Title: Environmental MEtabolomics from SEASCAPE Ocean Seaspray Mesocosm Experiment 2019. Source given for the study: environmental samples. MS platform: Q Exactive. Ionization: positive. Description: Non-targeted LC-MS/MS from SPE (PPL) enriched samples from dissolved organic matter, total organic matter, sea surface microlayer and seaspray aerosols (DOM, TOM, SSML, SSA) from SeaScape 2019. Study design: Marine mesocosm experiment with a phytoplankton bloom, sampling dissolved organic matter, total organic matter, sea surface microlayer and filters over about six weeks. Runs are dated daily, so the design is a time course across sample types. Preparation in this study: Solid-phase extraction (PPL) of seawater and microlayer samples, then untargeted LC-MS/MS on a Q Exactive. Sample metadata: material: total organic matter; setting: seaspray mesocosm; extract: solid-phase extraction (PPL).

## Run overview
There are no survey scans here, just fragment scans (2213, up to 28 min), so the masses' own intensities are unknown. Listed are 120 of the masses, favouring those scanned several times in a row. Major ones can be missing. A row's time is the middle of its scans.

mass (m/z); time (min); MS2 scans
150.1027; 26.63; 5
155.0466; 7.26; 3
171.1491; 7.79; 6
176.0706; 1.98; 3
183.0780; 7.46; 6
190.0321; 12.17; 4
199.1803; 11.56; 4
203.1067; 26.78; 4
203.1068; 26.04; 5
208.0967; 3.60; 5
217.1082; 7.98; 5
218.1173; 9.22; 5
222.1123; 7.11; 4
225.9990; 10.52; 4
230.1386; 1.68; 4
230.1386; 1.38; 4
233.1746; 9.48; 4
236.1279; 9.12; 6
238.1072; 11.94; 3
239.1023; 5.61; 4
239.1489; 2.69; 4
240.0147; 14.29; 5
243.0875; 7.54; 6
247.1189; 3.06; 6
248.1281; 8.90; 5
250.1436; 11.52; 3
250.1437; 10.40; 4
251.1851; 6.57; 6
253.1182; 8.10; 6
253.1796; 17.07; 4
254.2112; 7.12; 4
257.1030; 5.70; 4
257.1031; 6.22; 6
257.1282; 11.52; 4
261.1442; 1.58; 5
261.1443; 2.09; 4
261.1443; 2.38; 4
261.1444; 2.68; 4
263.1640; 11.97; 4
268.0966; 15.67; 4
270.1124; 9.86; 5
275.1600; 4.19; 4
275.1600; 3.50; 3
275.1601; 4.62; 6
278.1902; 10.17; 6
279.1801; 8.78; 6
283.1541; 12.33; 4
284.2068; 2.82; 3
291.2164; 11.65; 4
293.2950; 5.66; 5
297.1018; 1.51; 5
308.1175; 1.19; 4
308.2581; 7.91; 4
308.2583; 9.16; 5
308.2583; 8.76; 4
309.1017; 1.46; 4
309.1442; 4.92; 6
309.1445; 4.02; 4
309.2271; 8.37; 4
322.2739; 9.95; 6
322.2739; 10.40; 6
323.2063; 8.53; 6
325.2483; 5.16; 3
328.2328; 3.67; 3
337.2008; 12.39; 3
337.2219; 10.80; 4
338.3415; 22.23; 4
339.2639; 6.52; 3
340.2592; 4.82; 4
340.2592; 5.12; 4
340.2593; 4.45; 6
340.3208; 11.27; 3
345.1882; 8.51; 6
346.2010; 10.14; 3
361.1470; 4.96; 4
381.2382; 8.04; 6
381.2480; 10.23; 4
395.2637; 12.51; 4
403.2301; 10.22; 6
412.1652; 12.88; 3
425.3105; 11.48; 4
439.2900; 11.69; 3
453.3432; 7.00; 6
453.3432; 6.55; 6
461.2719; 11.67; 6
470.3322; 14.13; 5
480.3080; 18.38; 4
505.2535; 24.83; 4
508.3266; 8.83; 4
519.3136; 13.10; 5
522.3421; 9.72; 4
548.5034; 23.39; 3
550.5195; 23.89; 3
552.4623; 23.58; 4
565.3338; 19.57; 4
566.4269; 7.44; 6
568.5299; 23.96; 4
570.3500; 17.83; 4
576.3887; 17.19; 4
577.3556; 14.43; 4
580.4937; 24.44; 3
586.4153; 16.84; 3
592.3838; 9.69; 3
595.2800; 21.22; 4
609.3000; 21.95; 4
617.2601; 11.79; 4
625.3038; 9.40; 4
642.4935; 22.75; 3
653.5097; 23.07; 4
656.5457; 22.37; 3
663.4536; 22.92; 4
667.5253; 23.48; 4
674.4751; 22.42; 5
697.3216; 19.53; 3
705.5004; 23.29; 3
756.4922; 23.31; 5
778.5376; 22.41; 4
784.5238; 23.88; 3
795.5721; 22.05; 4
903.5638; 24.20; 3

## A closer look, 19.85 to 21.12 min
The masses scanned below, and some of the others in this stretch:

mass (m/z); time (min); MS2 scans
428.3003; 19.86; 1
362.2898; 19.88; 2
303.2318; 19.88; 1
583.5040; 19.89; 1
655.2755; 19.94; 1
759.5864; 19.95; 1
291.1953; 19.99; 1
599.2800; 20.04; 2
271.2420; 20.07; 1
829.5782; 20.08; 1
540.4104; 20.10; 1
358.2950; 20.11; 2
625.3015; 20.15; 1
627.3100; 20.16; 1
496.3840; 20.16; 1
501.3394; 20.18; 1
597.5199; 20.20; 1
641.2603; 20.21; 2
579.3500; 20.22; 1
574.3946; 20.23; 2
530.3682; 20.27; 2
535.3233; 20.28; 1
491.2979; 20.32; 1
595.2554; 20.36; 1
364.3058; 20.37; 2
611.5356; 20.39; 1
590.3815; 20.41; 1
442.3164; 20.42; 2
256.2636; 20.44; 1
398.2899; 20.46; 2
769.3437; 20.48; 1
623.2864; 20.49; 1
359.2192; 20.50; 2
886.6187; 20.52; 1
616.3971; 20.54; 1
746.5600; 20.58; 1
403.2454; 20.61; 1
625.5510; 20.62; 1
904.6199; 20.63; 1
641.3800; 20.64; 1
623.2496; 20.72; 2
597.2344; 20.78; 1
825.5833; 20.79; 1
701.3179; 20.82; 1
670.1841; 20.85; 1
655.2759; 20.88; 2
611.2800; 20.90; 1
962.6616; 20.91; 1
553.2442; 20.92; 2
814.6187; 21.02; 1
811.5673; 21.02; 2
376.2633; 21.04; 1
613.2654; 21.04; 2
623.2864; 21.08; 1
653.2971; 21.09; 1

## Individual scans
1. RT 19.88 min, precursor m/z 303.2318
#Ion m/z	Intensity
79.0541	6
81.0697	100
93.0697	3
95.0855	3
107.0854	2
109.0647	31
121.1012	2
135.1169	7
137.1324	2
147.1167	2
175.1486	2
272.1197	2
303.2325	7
Ion formula C20H31O2+; adduct and structure open. Estimated probability 0.99.
Peak formulas, by exact mass:
m/z 303.2325 precursor
m/z 135.1169 C10H15+
m/z 109.0647 C7H9O+
m/z 81.0697 C6H9+
m/z 79.0541 C6H7+

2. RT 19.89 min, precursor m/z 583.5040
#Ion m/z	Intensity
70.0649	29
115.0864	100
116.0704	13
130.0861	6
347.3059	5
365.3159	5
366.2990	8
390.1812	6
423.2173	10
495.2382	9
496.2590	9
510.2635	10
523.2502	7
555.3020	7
Tentatively 5-amino-2-(9-dodecanoyloxyheptadecanoylamino)pentanoic acid, CCCCCCCCCCCC(=O)OC(CCCCCCCC)CCCCCCCC(=O)NC(CCCN)C(=O)O or a related isomer (C34H66N2O5, [M+H]+). Estimated probability 0.51.
Peak formulas, by exact mass:
m/z 365.3159 C22H41N2O2+
m/z 130.0861 C6H12NO2+
m/z 116.0704 C5H10NO2+
m/z 115.0864 C5H11N2O+
m/z 70.0649 C4H8N+
Possible structures for C34H66N2O5 [M+H]+ (probability):
0.05 5-amino-2-(9-dodecanoyloxyheptadecanoylamino)pentanoic acid, CCCCCCCCCCCC(=O)OC(CCCCCCCC)CCCCCCCC(=O)NC(CCCN)C(=O)O
0.05 5-amino-2-(8-tridecanoyloxyhexadecanoylamino)pentanoic acid, CCCCCCCCCCCCC(=O)OC(CCCCCCCC)CCCCCCC(=O)NC(CCCN)C(=O)O
0.05 5-amino-2-(9-decanoyloxynonadecanoylamino)pentanoic acid, CCCCCCCCCCC(CCCCCCCC(=O)NC(CCCN)C(=O)O)OC(=O)CCCCCCCCC
0.04 5-amino-2-(9-undecanoyloxyoctadecanoylamino)pentanoic acid, CCCCCCCCCCC(=O)OC(CCCCCCCCC)CCCCCCCC(=O)NC(CCCN)C(=O)O
0.81 other

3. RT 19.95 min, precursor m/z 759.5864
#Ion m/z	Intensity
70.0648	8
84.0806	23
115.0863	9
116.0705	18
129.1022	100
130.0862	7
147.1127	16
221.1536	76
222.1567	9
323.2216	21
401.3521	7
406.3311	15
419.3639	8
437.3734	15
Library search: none. Candidate ion formulas, none certain: C45H79N2O7+ 0.09. By mass alone: 147.1127 C6H15N2O2+, 130.0862 C6H12NO2+, 129.1022 C6H13N2O+, 116.0705 C5H10NO2+, 115.0863 C5H11N2O+, 84.0806 C5H10N+, 70.0648 C4H8N+. Often a marker: 84.0806 (lysine or pipecolate immonium); isomers are possible.

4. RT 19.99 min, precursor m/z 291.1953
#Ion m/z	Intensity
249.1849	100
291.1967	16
Ion formula C18H27O3+; adduct and structure open. Estimated probability 0.99.
Peak formulas, by exact mass:
m/z 291.1967 precursor
m/z 249.1849 C16H25O2+ (C2H2O lost)

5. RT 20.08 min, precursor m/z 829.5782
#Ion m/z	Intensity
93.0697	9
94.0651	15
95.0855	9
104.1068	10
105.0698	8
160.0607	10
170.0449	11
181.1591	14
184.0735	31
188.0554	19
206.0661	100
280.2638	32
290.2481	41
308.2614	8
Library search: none. Formula: undetermined. By mass alone: 170.0449 C7H8NO4+, 160.0607 C6H10NO4+, 105.0698 C8H9+, 104.1068 C5H14NO+, 95.0855 C7H11+, 94.0651 C6H8N+, 93.0697 C7H9+.

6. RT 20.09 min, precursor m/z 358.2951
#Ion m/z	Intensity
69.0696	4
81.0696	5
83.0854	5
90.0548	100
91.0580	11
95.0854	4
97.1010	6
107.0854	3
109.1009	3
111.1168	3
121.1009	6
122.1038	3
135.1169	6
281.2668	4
Ion formula C20H40NO4+; adduct and structure open. Estimated probability 1.00. Class: Carboxylic acids and derivatives.
Peak formulas, by exact mass:
m/z 135.1169 C10H15+
m/z 121.1009 C9H13+
m/z 97.1010 C7H13+
m/z 95.0854 C7H11+
m/z 90.0548 C3H8NO2+
m/z 83.0854 C6H11+
m/z 81.0696 C6H9+

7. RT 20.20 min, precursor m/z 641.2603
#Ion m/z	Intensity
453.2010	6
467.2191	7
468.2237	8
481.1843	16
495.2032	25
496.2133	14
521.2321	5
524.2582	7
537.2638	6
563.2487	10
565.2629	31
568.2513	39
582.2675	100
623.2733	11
Best ion formula, uncertain: C35H37N4O8+. A better scan would help confirm this.

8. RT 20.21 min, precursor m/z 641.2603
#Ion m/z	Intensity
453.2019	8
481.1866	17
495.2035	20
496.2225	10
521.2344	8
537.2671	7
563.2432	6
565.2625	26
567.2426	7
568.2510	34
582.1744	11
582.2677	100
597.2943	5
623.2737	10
Best ion formula, uncertain: C35H37N4O8+. A better scan would help confirm this.

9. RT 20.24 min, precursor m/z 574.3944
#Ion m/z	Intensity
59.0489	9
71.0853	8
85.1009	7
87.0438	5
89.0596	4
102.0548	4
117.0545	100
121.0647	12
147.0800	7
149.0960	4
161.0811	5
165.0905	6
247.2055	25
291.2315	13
Tentatively CCCCCCCCCc1ccc(OCCOCCOCCOCCOCCOCCOCC(=O)OC)cc1 or a related isomer (C30H52O9, [M+NH4]+). Estimated probability 0.53. Class: Phenol ethers.
Peak formulas, by exact mass:
m/z 291.2315 C19H31O2+
m/z 247.2055 C17H27O+
m/z 165.0905 C10H13O2+
m/z 161.0811 C7H13O4+
m/z 147.0800 C10H11O+
m/z 121.0647 C8H9O+
m/z 117.0545 C5H9O3+
m/z 87.0438 C4H7O2+
m/z 85.1009 C6H13+
m/z 71.0853 C5H11+
m/z 59.0489 C3H7O+
Possible structures for C30H52O9 [M+NH4]+ (probability):
0.41 CCCCCCCCCc1ccc(OCCOCCOCCOCCOCCOCCOCC(=O)OC)cc1
0.19 CCCCCCCCCc1ccc(OCCOCCOCCOCCOCCOCCOCCC(=O)O)cc1
0.40 other

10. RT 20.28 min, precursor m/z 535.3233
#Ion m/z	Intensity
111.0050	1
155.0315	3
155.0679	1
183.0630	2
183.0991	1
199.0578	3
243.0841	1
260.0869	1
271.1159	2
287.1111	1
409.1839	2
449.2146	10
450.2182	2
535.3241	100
Likely formula C28H48O8 ([M+Na]+, ion C28H48NaO8+). Estimated probability 0.94.
Peak formulas, by exact mass:
m/z 535.3241 precursor
m/z 449.2146 C22H34NaO8+ (C6H14 lost)
m/z 409.1839 C19H30NaO8+
m/z 271.1159 C11H20NaO6+
m/z 243.0841 C9H16NaO6+
m/z 199.0578 C7H12NaO5+
m/z 183.0991 C8H16NaO3+
m/z 183.0630 C7H12NaO4+
m/z 155.0679 C6H12NaO3+
m/z 155.0315 C5H8NaO4+
m/z 111.0050 C3H4NaO3+

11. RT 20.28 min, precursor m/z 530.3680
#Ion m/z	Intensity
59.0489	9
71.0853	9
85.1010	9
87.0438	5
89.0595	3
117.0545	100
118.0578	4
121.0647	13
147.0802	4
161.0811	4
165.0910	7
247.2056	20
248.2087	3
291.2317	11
Appears at about the same time as scan 10, and the two masses fit one molecule, C28H48O8, as [M+Na]+ there and [M+NH4]+ here. Tentatively CCCCCCCCCc1ccc(OCCOCCOCCOCCOCCOCC(=O)OC)cc1 or a related isomer (C28H48O8, [M+NH4]+). Estimated probability 0.51.
Peak formulas, by exact mass:
m/z 291.2317 C19H31O2+
m/z 247.2056 C17H27O+
m/z 165.0910 C10H13O2+
m/z 161.0811 C7H13O4+
m/z 147.0802 C10H11O+
m/z 121.0647 C8H9O+
m/z 117.0545 C5H9O3+
m/z 87.0438 C4H7O2+
m/z 85.1010 C6H13+
m/z 71.0853 C5H11+
m/z 59.0489 C3H7O+
Possible structures for C28H48O8 [M+NH4]+ (probability):
0.27 CCCCCCCCCc1ccc(OCCOCCOCCOCCOCCOCC(=O)OC)cc1
0.09 CCCCCCC(C)(C)c1ccc(OCCOCCOCCOCCOCCOCC(=O)OC)cc1 (in silico)
0.64 other

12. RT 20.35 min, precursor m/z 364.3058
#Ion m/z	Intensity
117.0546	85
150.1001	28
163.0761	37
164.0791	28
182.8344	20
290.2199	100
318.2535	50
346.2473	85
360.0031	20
Best ion formula, uncertain: C19H42NO5+. A better scan would help confirm this.

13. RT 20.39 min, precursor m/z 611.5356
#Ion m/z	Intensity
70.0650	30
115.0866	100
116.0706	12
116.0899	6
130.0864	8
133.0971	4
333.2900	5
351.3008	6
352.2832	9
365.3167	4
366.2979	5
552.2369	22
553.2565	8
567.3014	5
Likely formula C36H70N2O5 ([M+H]+, ion C36H71N2O5+). Estimated probability 0.94. Class: Carboxylic acids and derivatives.
Peak formulas, by exact mass:
m/z 351.3008 C21H39N2O2+
m/z 333.2900 C21H37N2O+
m/z 133.0971 C5H13N2O2+
m/z 130.0864 C6H12NO2+
m/z 116.0706 C5H10NO2+
m/z 115.0866 C5H11N2O+
m/z 70.0650 C4H8N+
Possible structures for C36H70N2O5 [M+H]+ (probability):
0.09 CCCCCCCCCCCCCCCC(=O)OC(CCCCCCC)CCCCCCC(=O)NC(CCCN)C(=O)O
0.06 CCCCCCCCCCCCCCCC(=O)OC(CCCCCCCCCCCC)CC(=O)NC(CCCN)C(=O)O (in silico)
0.85 other

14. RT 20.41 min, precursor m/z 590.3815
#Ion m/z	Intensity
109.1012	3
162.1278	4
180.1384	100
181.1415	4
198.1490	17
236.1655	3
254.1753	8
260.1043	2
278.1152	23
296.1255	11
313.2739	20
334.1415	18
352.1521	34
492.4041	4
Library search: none. Candidate ion formulas, none certain: C30H57NO8P+ 0.42.

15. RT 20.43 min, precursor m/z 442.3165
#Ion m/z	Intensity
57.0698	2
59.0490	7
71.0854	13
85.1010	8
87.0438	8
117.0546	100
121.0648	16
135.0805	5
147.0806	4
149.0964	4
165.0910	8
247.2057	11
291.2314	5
Tentatively CCCCCCCCCc1ccc(OCCOCCOCCOCC(=O)OC)cc1 or a related isomer (C24H40O6, [M+NH4]+). Estimated probability 0.52.
Peak formulas, by exact mass:
m/z 291.2314 C19H31O2+
m/z 247.2057 C17H27O+
m/z 165.0910 C10H13O2+
m/z 149.0964 C10H13O+
m/z 135.0805 C9H11O+
m/z 121.0648 C8H9O+
m/z 117.0546 C5H9O3+
m/z 87.0438 C4H7O2+
m/z 85.1010 C6H13+
m/z 71.0854 C5H11+
m/z 59.0490 C3H7O+
Possible structures for C24H40O6 [M+NH4]+ (probability):
0.43 CCCCCCCCCc1ccc(OCCOCCOCCOCC(=O)OC)cc1
0.04 CCCCCCC(C)(C)c1ccc(OCCOCCOCCOCC(=O)OC)cc1 (in silico)
0.53 other

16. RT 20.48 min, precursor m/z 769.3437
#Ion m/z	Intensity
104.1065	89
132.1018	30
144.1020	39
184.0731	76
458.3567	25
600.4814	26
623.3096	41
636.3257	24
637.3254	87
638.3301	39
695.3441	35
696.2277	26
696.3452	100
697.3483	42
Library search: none. Formula: undetermined. Precursor loses C2H2O3 to 695.3441. By mass alone: 144.1020 C7H14NO2+, 132.1018 C6H14NO2+, 104.1065 C5H14NO+. Often a marker: 104.1065 (choline); isomers are possible.

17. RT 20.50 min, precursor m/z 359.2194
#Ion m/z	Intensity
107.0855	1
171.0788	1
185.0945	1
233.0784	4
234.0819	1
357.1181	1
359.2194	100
Likely formula C20H32O4 ([M+Na]+, ion C20H32NaO4+). Estimated probability 0.74.
Peak formulas, by exact mass:
m/z 359.2194 precursor
m/z 233.0784 C11H14NaO4+
m/z 185.0945 C11H14NaO+
m/z 171.0788 C10H12NaO+
m/z 107.0855 C8H11+

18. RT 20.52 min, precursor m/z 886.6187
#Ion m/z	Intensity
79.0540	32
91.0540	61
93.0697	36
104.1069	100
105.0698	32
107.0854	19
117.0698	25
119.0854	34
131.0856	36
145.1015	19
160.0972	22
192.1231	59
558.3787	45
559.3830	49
Best ion formula, uncertain: C55H84NO8+.
Peak formulas, by exact mass:
m/z 558.3787 C33H52NO6+
m/z 192.1231 C8H18NO4+
m/z 160.0972 C7H14NO3+
m/z 145.1015 C11H13+
m/z 131.0856 C10H11+
m/z 119.0854 C9H11+
m/z 117.0698 C9H9+
m/z 107.0854 C8H11+
m/z 105.0698 C8H9+
m/z 104.1069 C5H14NO+
m/z 93.0697 C7H9+
m/z 91.0540 C7H7+
m/z 79.0540 C6H7+

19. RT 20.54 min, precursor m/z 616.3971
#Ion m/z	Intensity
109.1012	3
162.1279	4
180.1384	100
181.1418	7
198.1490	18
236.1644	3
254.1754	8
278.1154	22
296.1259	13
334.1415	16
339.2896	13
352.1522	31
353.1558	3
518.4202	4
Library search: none. Candidate ion formulas, none certain: C32H59NO8P+ 0.46.

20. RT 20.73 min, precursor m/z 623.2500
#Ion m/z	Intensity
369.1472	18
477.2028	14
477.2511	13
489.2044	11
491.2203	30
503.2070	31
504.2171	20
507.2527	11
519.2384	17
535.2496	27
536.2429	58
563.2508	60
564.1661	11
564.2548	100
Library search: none. Candidate ion formulas, none certain: C30H38F3N4O5S+ 0.19.

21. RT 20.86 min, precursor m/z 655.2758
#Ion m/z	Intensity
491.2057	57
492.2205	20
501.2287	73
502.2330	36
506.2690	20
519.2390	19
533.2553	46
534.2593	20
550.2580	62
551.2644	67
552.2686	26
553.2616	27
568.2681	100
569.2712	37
Best ion formula, uncertain: C36H39N4O8+. A better scan would help confirm this. Estimated probability 0.84.
Peak formulas, by exact mass:
m/z 568.2681 C35H38NO6+ (CHN3O2 lost)
m/z 550.2580 C35H36NO5+
m/z 533.2553 C33H33N4O3+
m/z 506.2690 C34H36NO3+
m/z 501.2287 C32H29N4O2+
m/z 491.2057 C29H31O7+

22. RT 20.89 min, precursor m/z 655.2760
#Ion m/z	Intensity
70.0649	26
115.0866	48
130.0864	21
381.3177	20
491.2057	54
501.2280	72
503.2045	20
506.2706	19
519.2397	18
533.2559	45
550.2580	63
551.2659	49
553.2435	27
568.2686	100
Best ion formula, uncertain: C36H39N4O8+. Estimated probability 0.86.
Peak formulas, by exact mass:
m/z 568.2686 C35H38NO6+ (CHN3O2 lost)
m/z 553.2435 C32H33N4O5+
m/z 551.2659 C33H35N4O4+
m/z 550.2580 C35H36NO5+
m/z 519.2397 C32H31N4O3+
m/z 503.2045 C28H29N3O6+•
m/z 491.2057 C29H31O7+
m/z 130.0864 C6H12NO2+
m/z 115.0866 C5H11N2O+
m/z 70.0649 C4H8N+

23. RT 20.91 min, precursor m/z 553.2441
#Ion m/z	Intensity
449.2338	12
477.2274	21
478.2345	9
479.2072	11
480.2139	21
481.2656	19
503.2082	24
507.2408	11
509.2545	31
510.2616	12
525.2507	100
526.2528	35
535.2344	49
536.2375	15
Likely formula C32H32N4O5 ([M+H]+, ion C32H33N4O5+). Estimated probability 0.83.
Peak formulas, by exact mass:
m/z 535.2344 C32H31N4O4+ (H2O lost)
m/z 525.2507 C31H33N4O4+ (CO lost)
m/z 509.2545 C31H33N4O3+ (CO2 lost)
m/z 503.2082 C31H27N4O3+
m/z 479.2072 C29H27N4O3+ (C3H6O2 lost)
m/z 477.2274 C30H29N4O2+ (C2H4O3 lost)
m/z 449.2338 C29H29N4O+

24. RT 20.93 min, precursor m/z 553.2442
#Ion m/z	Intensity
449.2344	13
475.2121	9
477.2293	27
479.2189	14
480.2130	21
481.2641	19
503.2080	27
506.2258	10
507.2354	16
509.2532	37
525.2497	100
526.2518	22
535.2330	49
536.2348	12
Likely formula C32H32N4O5 ([M+H]+, ion C32H33N4O5+). Estimated probability 0.83.
Peak formulas, by exact mass:
m/z 535.2330 C32H31N4O4+ (H2O lost)
m/z 525.2497 C31H33N4O4+ (CO lost)
m/z 509.2532 C31H33N4O3+ (CO2 lost)
m/z 503.2080 C31H27N4O3+
m/z 479.2189 C30H29N3O3+•
m/z 477.2293 C30H29N4O2+ (C2H4O3 lost)
m/z 475.2121 C30H27N4O2+ (C2H6O3 lost)
m/z 449.2344 C29H29N4O+

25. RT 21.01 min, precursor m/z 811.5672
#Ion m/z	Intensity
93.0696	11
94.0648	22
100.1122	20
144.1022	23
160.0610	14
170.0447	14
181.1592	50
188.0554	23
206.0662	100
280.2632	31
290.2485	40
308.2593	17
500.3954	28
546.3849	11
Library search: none. Formula: undetermined. By mass alone: 170.0447 C7H8NO4+, 144.1022 C7H14NO2+, 100.1122 C6H14N+, 94.0648 C6H8N+, 93.0696 C7H9+.

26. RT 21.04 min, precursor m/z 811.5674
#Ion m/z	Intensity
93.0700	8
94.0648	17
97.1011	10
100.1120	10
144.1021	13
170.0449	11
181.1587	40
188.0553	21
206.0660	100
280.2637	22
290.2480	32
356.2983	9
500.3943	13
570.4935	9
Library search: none. Formula: undetermined. By mass alone: 170.0449 C7H8NO4+, 144.1021 C7H14NO2+, 100.1120 C6H14N+, 97.1011 C7H13+, 94.0648 C6H8N+, 93.0700 C7H9+.

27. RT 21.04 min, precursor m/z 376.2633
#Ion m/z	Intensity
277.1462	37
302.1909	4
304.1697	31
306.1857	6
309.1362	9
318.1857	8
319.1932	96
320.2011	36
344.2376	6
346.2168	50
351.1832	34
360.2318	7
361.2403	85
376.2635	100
Ion formula C26H34NO+; adduct and structure open. Estimated probability 0.98.
Peak formulas, by exact mass:
m/z 376.2635 precursor
m/z 361.2403 C25H31NO+•
m/z 360.2318 C25H30NO+ (CH4 lost)
m/z 346.2168 C24H28NO+ (C2H6 lost)
m/z 344.2376 C25H30N+ (CH4O lost)
m/z 320.2011 C22H26NO+ (C4H8 lost)
m/z 319.1932 C22H25NO+•
m/z 318.1857 C22H24NO+ (C4H10 lost)
m/z 306.1857 C21H24NO+ (C5H10 lost)
m/z 304.1697 C21H22NO+ (C5H12 lost)
m/z 302.1909 C22H24N+ (C4H10O lost)
m/z 277.1462 C19H19NO+•

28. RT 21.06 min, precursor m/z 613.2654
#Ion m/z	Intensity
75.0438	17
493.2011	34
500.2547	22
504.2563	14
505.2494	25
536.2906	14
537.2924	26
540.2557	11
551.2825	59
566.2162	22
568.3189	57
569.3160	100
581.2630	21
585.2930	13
Best ion formula, uncertain: C34H37N4O7+. A better scan would help confirm this.

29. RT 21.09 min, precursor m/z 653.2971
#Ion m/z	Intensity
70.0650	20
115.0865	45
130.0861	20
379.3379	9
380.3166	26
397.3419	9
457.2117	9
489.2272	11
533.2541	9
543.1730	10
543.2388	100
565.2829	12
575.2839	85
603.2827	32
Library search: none. Formula: undetermined. By mass alone: 130.0861 C6H12NO2+, 115.0865 C5H11N2O+, 70.0650 C4H8N+. Often a marker: 70.0650 (proline immonium); isomers are possible.

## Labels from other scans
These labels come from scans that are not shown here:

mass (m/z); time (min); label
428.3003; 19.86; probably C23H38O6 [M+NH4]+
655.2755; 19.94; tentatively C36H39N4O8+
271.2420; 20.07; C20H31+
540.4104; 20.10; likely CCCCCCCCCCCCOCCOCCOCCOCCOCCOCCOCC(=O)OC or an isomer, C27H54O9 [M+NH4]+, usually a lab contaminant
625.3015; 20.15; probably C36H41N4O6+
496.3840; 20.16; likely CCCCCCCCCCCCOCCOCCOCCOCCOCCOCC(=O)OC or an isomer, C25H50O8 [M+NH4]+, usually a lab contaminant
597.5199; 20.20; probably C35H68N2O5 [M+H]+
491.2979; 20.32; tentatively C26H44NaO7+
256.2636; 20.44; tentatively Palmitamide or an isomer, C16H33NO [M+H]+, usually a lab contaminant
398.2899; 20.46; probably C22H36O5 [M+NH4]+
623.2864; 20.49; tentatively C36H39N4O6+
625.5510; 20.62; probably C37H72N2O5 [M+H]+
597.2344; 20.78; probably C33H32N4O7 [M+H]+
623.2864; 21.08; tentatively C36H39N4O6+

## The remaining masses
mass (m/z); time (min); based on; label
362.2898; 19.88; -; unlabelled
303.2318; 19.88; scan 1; C20H31O2+
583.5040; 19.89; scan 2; tentatively 5-amino-2-(9-dodecanoyloxyheptadecanoylamino)pentanoic acid or an isomer, C34H66N2O5 [M+H]+
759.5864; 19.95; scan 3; unlabelled
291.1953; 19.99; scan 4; C18H27O3+
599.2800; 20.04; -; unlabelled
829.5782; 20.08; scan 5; unlabelled
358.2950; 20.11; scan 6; C20H40NO4+
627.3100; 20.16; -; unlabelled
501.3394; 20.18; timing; probably [M+Na]+ of the molecule that gives 496.3840 (likely CCCCCCCCCCCCOCCOCCOCCOCCOCCOCC(=O)OC or an isomer), usually a lab contaminant
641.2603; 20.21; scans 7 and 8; tentatively C35H37N4O8+
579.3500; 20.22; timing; probably [M+Na]+ of the molecule that gives 574.3946 (C30H52O9), usually a lab contaminant
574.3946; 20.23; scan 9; tentatively CCCCCCCCCc1ccc(OCCOCCOCCOCCOCCOCCOCC(=O)OC)cc1 or an isomer, C30H52O9 [M+NH4]+, usually a lab contaminant
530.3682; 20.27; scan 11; tentatively CCCCCCCCCc1ccc(OCCOCCOCCOCCOCCOCC(=O)OC)cc1 or an isomer, C28H48O8 [M+NH4]+, usually a lab contaminant
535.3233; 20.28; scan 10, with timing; probably [M+Na]+ of the molecule that gives 530.3682 (tentatively CCCCCCCCCc1ccc(OCCOCCOCCOCCOCCOCC(=O)OC)cc1 or an isomer), usually a lab contaminant
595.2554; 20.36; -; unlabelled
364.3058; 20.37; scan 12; tentatively C19H42NO5+
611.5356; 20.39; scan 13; probably C36H70N2O5 [M+H]+
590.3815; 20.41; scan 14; unlabelled
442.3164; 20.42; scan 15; tentatively CCCCCCCCCc1ccc(OCCOCCOCCOCC(=O)OC)cc1 or an isomer, C24H40O6 [M+NH4]+, usually a lab contaminant
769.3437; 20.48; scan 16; unlabelled
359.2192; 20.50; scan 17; probably C20H32O4 [M+Na]+
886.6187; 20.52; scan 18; tentatively C55H84NO8+
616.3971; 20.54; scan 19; unlabelled
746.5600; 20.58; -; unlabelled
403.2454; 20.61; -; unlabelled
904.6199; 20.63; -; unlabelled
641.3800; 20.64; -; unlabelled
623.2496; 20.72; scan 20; unlabelled
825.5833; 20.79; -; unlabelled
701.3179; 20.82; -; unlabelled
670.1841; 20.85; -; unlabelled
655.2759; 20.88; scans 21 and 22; tentatively C36H39N4O8+
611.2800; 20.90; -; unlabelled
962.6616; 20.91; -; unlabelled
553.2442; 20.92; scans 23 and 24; probably C32H32N4O5 [M+H]+
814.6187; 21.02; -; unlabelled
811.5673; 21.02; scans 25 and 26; unlabelled
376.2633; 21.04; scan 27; C26H34NO+
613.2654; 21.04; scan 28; tentatively C34H37N4O7+
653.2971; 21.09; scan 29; unlabelled

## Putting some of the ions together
- At 20.16 min, 2 masses probably come from one molecule, likely CCCCCCCCCCCCOCCOCCOCCOCCOCCOCC(=O)OC or an isomer (C25H50O8), usually a lab contaminant: 496.3840 [M+NH4]+ and 501.3394 [M+Na]+.
- At 20.23 min, 2 masses probably come from one molecule, tentatively CCCCCCCCCc1ccc(OCCOCCOCCOCCOCCOCCOCC(=O)OC)cc1 or an isomer (C30H52O9), usually a lab contaminant: 574.3946 [M+NH4]+ and 579.3500 [M+Na]+.
- At 20.27 min, 2 masses probably come from one molecule, tentatively CCCCCCCCCc1ccc(OCCOCCOCCOCCOCCOCC(=O)OC)cc1 or an isomer (C28H48O8), usually a lab contaminant: 530.3682 [M+NH4]+ and 535.3233 [M+Na]+.